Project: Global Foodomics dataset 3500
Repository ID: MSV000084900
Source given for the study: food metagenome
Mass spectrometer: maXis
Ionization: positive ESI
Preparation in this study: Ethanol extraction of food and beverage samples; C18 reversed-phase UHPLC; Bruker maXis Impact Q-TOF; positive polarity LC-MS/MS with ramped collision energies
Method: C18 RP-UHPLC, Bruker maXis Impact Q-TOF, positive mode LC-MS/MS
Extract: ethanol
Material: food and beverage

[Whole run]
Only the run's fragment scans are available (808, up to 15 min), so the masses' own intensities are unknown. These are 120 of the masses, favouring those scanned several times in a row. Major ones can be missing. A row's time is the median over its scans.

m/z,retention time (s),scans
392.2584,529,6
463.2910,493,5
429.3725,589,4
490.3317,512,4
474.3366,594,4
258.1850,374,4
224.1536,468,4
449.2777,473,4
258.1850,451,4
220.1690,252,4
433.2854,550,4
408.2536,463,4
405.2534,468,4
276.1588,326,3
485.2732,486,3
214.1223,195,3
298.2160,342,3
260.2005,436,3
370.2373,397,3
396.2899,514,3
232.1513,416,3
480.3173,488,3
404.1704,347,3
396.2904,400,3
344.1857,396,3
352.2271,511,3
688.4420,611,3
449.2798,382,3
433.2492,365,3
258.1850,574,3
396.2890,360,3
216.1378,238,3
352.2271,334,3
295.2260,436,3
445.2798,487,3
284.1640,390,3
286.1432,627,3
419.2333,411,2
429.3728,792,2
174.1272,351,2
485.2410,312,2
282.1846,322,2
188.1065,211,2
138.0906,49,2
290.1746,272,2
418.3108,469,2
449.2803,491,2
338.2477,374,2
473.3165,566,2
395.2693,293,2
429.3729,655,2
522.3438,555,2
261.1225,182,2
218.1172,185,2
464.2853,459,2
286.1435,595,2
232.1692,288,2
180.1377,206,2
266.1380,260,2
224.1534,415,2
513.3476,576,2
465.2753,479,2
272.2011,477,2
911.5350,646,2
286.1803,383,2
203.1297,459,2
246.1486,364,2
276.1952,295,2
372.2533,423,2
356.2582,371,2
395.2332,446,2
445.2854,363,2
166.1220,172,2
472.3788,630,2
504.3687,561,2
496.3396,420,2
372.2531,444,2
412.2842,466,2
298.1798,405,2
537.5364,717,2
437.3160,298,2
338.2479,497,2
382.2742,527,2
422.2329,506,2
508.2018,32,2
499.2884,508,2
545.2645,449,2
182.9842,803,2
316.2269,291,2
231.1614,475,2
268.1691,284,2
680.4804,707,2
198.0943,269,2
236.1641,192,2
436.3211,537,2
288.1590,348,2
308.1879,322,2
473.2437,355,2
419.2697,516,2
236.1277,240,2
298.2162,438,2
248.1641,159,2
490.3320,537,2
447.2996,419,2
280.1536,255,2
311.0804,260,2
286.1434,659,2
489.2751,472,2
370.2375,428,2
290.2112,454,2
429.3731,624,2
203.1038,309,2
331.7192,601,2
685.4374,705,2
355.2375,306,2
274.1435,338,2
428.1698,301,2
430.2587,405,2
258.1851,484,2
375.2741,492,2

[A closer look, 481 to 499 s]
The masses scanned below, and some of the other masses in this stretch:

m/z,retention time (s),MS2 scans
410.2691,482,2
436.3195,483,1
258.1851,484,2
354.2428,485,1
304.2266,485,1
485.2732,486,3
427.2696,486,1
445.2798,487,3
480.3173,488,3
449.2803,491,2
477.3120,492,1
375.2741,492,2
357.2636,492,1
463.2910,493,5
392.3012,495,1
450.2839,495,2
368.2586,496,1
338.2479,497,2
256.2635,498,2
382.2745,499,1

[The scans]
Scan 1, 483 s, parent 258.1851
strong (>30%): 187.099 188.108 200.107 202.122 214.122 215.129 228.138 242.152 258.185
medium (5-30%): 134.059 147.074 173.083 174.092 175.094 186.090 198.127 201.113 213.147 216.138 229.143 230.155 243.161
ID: Composition C17H24NO+; not identified further. (p = 0.99).
Peak formulas, by exact mass: 258.185 C17H24NO+ precursor; 242.152 C16H20NO+ (loss of CH4); 230.155 C15H20NO+ (loss of C2H4); 228.138 C15H18NO+ (loss of C2H6); 216.138 C14H18NO+ (loss of C3H6); 214.122 C14H16NO+ (loss of C3H8); 200.107 C13H14NO+ (loss of C4H10); 198.127 C14H16N+ (loss of C3H8O); 186.090 C12H12NO+ (loss of C5H12); 174.092 C11H12NO+ (loss of C6H12); 134.059 C8H8NO+

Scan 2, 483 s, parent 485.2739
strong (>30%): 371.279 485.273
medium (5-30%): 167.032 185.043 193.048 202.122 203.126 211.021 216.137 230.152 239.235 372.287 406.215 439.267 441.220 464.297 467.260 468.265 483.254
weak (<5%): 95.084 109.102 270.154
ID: Precursor loses H2O to 467.260, CH2O2 to 439.267. Small ions: 109.102 C8H13+. Ranked ion formulas (unconfirmed): C26H37N4O5+, score 0.37.

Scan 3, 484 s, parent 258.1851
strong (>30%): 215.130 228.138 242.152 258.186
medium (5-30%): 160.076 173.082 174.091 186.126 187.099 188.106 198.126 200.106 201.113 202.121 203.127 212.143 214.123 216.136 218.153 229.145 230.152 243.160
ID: Composition C17H24NO+; not identified further. (p = 0.99).
Peak formulas, by exact mass: 258.186 C17H24NO+ precursor; 242.152 C16H20NO+ (loss of CH4); 230.152 C15H20NO+ (loss of C2H4); 228.138 C15H18NO+ (loss of C2H6); 218.153 C14H20NO+ (loss of C3H4); 216.136 C14H18NO+ (loss of C3H6); 214.123 C14H16NO+ (loss of C3H8); 212.143 C15H18N+ (loss of C2H6O); 200.106 C13H14NO+ (loss of C4H10); 198.126 C14H16N+ (loss of C3H8O); 188.106 C12H14NO+ (loss of C5H10); 186.126 C13H16N+ (loss of C4H8O); 174.091 C11H12NO+ (loss of C6H12); 160.076 C10H10NO+ (loss of C7H14)

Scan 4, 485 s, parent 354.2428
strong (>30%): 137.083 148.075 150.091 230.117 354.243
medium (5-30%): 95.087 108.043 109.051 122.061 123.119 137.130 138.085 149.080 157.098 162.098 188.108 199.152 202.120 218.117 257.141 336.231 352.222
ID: Likely formula C23H31NO2 ([M+H]+, ion C23H32NO2+). (p = 0.79).
Peak formulas, by exact mass: 354.243 C23H32NO2+ precursor; 336.231 C23H30NO+ (loss of H2O); 230.117 C14H16NO2+; 218.117 C13H16NO2+; 150.091 C9H12NO+; 148.075 C9H10NO+; 108.043 C6H6NO+; 95.087 C7H11+

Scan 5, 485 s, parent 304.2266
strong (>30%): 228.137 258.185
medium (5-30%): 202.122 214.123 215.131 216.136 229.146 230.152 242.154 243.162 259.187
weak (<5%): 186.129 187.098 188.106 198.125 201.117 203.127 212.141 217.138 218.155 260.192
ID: Tentative composition C19H30NO2+. (p = 0.81).
Peak formulas, by exact mass: 258.185 C17H24NO+ (loss of C2H6O); 242.154 C16H20NO+; 230.152 C15H20NO+ (loss of C4H10O)

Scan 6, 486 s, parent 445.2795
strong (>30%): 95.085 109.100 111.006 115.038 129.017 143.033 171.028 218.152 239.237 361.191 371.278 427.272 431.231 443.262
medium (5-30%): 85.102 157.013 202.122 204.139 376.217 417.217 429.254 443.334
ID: Precursor loses C2H2O3 to 371.278. Small ions: 95.085 C7H11+, 85.102 C6H13+. Ranked ion formulas (unconfirmed): C22H42N2O5P+, score 0.37; C24H37N4O4+, score 0.26.

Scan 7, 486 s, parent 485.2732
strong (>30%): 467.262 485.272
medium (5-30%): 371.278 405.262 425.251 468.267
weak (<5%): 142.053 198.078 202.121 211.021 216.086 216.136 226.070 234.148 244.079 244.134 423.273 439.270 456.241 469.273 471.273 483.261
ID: Precursor loses H2O to 467.262, C2H4O2 to 425.251. Ranked ion formulas (unconfirmed): C24H38N4NaO5+, score 0.08.

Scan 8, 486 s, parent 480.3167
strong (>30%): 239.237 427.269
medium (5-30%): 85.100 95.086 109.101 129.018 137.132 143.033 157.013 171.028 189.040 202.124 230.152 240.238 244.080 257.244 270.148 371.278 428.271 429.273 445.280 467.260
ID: Tentative composition C23H46NO9+. This spectrum alone may not be enough to confirm it. (p = 0.72).
Peak formulas, by exact mass: 445.280 C23H41O8+ (loss of H2O + NH3); 427.269 C23H39O7+ (loss of 2 H2O + NH3); 371.278 C21H39O5+; 257.244 C16H33O2+; 244.080 C10H14NO6+; 239.237 C16H31O+; 230.152 C15H20NO+; 189.040 C7H9O6+; 171.028 C7H7O5+; 157.013 C6H5O5+; 143.033 C6H7O4+; 137.132 C10H17+; 129.018 C5H5O4+; 109.101 C8H13+; 95.086 C7H11+; 85.100 C6H13+

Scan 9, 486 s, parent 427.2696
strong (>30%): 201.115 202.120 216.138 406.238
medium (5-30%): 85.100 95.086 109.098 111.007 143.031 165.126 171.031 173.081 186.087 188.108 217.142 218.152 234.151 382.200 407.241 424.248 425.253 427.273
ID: Small ions: 111.007 C5H3O3+, 95.086 C7H11+, 85.100 C6H13+.

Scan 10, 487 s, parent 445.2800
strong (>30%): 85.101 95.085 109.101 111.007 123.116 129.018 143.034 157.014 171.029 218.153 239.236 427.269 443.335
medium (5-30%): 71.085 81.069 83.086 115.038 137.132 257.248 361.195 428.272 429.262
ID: Precursor loses H2O to 427.269. Small ions: 137.132 C10H17+, 115.038 C5H7O3+, 111.007 C5H3O3+, 109.101 C8H13+, 95.085 C7H11+, 85.101 C6H13+, 83.086 C6H11+, 81.069 C6H9+, 71.085 C5H11+.

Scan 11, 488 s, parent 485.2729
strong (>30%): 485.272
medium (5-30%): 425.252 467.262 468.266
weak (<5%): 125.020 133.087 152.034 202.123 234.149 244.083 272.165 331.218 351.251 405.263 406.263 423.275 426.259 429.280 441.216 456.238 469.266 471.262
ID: Precursor loses H2O to 467.262, C2H4O2 to 425.252.

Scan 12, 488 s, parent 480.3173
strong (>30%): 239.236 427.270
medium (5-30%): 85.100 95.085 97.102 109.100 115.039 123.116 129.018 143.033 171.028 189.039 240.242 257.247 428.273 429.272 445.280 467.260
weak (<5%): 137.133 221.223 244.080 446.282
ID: Tentative composition C23H46NO9+. This spectrum alone may not be enough to confirm it. (p = 0.65).
Peak formulas, by exact mass: 445.280 C23H41O8+ (loss of H2O + NH3); 427.270 C23H39O7+ (loss of 2 H2O + NH3); 257.247 C16H33O2+; 244.080 C10H14NO6+; 239.236 C16H31O+; 221.223 C16H29+; 189.039 C7H9O6+; 171.028 C7H7O5+; 143.033 C6H7O4+; 137.133 C10H17+; 129.018 C5H5O4+; 123.116 C9H15+; 115.039 C5H7O3+; 109.100 C8H13+; 97.102 C7H13+; 95.085 C7H11+; 85.100 C6H13+

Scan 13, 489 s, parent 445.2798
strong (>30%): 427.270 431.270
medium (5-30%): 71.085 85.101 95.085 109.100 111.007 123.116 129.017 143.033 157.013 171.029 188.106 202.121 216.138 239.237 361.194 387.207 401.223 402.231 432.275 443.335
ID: Precursor loses H2O to 427.270. Small ions: 111.007 C5H3O3+, 95.085 C7H11+, 85.101 C6H13+, 71.085 C5H11+.

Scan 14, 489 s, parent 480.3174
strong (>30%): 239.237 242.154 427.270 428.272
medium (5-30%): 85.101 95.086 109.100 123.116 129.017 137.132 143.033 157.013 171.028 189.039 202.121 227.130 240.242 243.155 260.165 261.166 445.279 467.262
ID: Tentative composition C23H46NO9+. This spectrum alone may not be enough to confirm it. (p = 0.61).
Peak formulas, by exact mass: 445.279 C23H41O8+ (loss of H2O + NH3); 427.270 C23H39O7+ (loss of 2 H2O + NH3); 260.165 C16H22NO2+; 242.154 C16H20NO+; 239.237 C16H31O+; 189.039 C7H9O6+; 171.028 C7H7O5+; 157.013 C6H5O5+; 143.033 C6H7O4+; 137.132 C10H17+; 129.017 C5H5O4+; 123.116 C9H15+; 109.100 C8H13+; 95.086 C7H11+; 85.101 C6H13+

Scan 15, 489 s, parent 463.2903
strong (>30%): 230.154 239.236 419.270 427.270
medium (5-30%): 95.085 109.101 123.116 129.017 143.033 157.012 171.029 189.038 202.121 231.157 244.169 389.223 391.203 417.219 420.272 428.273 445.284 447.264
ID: Precursor loses 2 H2O to 427.270. Small ions: 123.116 C9H15+, 109.101 C8H13+, 95.085 C7H11+.

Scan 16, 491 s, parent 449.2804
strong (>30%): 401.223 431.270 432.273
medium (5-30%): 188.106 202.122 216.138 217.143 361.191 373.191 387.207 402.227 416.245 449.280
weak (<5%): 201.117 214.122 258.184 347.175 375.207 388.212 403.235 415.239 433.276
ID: Precursor loses H2O to 431.270. Ranked ion formulas (unconfirmed): C28H37N2O3+, score 0.59. If right, neutral C28H36N2O3, [M+H]+. If C28H37N2O3+: fragments: 431.270 C28H35N2O2+, 401.223 C26H29N2O2+, 387.207 C25H27N2O2+, 375.207 C24H27N2O2+, 361.191 C23H25N2O2+, 216.138 C14H18NO+, 188.106 C12H14NO+.

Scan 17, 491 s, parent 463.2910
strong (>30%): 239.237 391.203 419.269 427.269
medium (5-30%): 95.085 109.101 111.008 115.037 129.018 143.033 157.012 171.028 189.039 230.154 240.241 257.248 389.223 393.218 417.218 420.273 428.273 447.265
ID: Precursor loses 2 H2O to 427.269. Small ions: 111.008 C5H3O3+, 109.101 C8H13+, 95.085 C7H11+.

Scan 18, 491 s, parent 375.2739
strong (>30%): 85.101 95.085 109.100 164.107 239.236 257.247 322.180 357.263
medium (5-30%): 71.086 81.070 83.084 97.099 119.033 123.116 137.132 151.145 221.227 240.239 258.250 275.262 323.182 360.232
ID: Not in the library, but it fragments like Ceratodictyol (CCCCCCCCCCC(O)C=CCCCOCC(O)CO) offset by +43.9898 = +CO2. So [M+H]+ of C20H38O6. Treat the relationship as a lead only.
Peak formulas, by exact mass: 357.263 C20H37O5+ (loss of H2O); 257.247 C16H33O2+; 239.236 C16H31O+; 221.227 C16H29+; 137.132 C10H17+; 123.116 C9H15+; 109.100 C8H13+; 95.085 C7H11+; 85.101 C6H13+; 83.084 C6H11+; 81.070 C6H9+; 71.086 C5H11+

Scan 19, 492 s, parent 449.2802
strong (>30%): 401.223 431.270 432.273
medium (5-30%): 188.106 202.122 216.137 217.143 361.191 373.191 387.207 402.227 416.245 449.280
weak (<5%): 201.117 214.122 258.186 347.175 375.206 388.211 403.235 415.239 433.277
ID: Precursor loses H2O to 431.270. Ranked ion formulas (unconfirmed): C28H37N2O3+, score 0.62. If right, neutral C28H36N2O3, [M+H]+. If C28H37N2O3+: fragments: 431.270 C28H35N2O2+, 403.235 C26H31N2O2+, 401.223 C26H29N2O2+, 387.207 C25H27N2O2+, 361.191 C23H25N2O2+, 216.137 C14H18NO+, 188.106 C12H14NO+.

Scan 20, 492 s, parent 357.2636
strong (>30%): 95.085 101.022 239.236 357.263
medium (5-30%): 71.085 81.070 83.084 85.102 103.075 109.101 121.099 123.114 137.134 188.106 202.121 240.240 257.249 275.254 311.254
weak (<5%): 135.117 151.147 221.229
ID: Elutes with scan 18, and together they fit one molecule, C20H38O6, as [M+H]+ there and [M+H-H2O]+ here. The ion is then C20H37O5+.
Peak formulas, by exact mass: 357.263 C20H37O5+ precursor; 311.254 C19H35O3+ (loss of CH2O2); 239.236 C16H31O+; 151.147 C11H19+; 135.117 C10H15+; 121.099 C9H13+; 109.101 C8H13+; 103.075 C5H11O2+; 101.022 C4H5O3+; 95.085 C7H11+; 85.102 C6H13+; 83.084 C6H11+; 81.070 C6H9+; 71.085 C5H11+

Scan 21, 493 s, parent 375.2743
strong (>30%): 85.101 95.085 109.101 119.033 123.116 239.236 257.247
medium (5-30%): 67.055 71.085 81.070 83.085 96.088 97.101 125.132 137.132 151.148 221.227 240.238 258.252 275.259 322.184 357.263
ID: Level 3: related to the [M+H]+ ion of Ceratodictyol, CCCCCCCCCCC(O)C=CCCCOCC(O)CO, with +CO2 (+43.9898 Da). Likely C20H38O6, observed as [M+H]+. Probably a carboxyl group added; the site is not known. The formula is firmer than the structure.
Peak formulas, by exact mass: 357.263 C20H37O5+ (loss of H2O); 257.247 C16H33O2+; 239.236 C16H31O+; 151.148 C11H19+; 137.132 C10H17+; 125.132 C9H17+; 123.116 C9H15+; 109.101 C8H13+; 97.101 C7H13+; 95.085 C7H11+; 85.101 C6H13+; 83.085 C6H11+; 81.070 C6H9+; 71.085 C5H11+; 67.055 C5H7+

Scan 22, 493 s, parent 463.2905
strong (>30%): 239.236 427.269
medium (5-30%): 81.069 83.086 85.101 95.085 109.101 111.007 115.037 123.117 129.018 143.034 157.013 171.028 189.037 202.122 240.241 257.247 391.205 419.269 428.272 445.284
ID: Precursor loses 2 H2O to 427.269. Ranked ion formulas (unconfirmed): C23H43O9+, score 0.52. If right, neutral C23H42O9, [M+H]+. If C23H43O9+: peaks explained: 427.269 C23H39O7+, 257.247 C16H33O2+, 239.236 C16H31O+, 189.037 C7H9O6+, 171.028 C7H7O5+, 157.013 C6H5O5+, 143.034 C6H7O4+, 129.018 C5H5O4+, 123.117 C9H15+, 115.037 C5H7O3+, 111.007 C5H3O3+, 109.101 C8H13+, 95.085 C7H11+, 85.101 C6H13+, 83.086 C6H11+, 81.069 C6H9+.

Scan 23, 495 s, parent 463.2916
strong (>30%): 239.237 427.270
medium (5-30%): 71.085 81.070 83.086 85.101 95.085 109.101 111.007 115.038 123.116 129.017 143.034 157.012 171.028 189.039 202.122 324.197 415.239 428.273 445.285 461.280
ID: Precursor loses 2 H2O to 427.270. Small ions: 123.116 C9H15+, 111.007 C5H3O3+, 109.101 C8H13+, 85.101 C6H13+, 83.086 C6H11+, 81.070 C6H9+, 71.085 C5H11+. Ranked ion formulas (unconfirmed): C24H39N4O5+, score 0.28.

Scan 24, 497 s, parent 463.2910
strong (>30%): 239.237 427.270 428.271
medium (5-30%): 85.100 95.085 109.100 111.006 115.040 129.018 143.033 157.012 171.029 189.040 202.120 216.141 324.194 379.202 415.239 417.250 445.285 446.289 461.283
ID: Precursor loses 2 H2O to 427.270, C2H6O to 417.250. Small ions: 95.085 C7H11+, 85.100 C6H13+.

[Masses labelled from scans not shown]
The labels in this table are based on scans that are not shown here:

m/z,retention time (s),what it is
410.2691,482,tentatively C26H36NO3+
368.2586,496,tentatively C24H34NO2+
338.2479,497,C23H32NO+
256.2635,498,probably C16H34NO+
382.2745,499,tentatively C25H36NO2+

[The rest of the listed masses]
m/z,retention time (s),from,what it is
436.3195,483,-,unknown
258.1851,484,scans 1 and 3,C17H24NO+
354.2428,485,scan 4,probably C23H31NO2 [M+H]+
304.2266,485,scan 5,tentatively C19H30NO2+
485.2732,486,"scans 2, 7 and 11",unknown
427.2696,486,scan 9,unknown
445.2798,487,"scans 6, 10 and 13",unknown
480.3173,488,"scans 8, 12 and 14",tentatively C23H46NO9+
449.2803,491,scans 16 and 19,unknown
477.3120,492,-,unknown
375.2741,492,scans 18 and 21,probably C20H38O6 [M+H]+
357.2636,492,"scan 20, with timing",probably [M+H-H2O]+ of the molecule that gives 375.2741 (C20H38O6)
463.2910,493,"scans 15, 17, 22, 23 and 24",unknown
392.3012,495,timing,probably [M+NH4]+ of the molecule that gives 375.2741 (C20H38O6)
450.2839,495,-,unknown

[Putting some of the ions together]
- At 492 s, 3 masses probably come from one molecule, C20H38O6: 375.2741 [M+H]+, 392.3012 [M+NH4]+ and 357.2636 [M+H-H2O]+.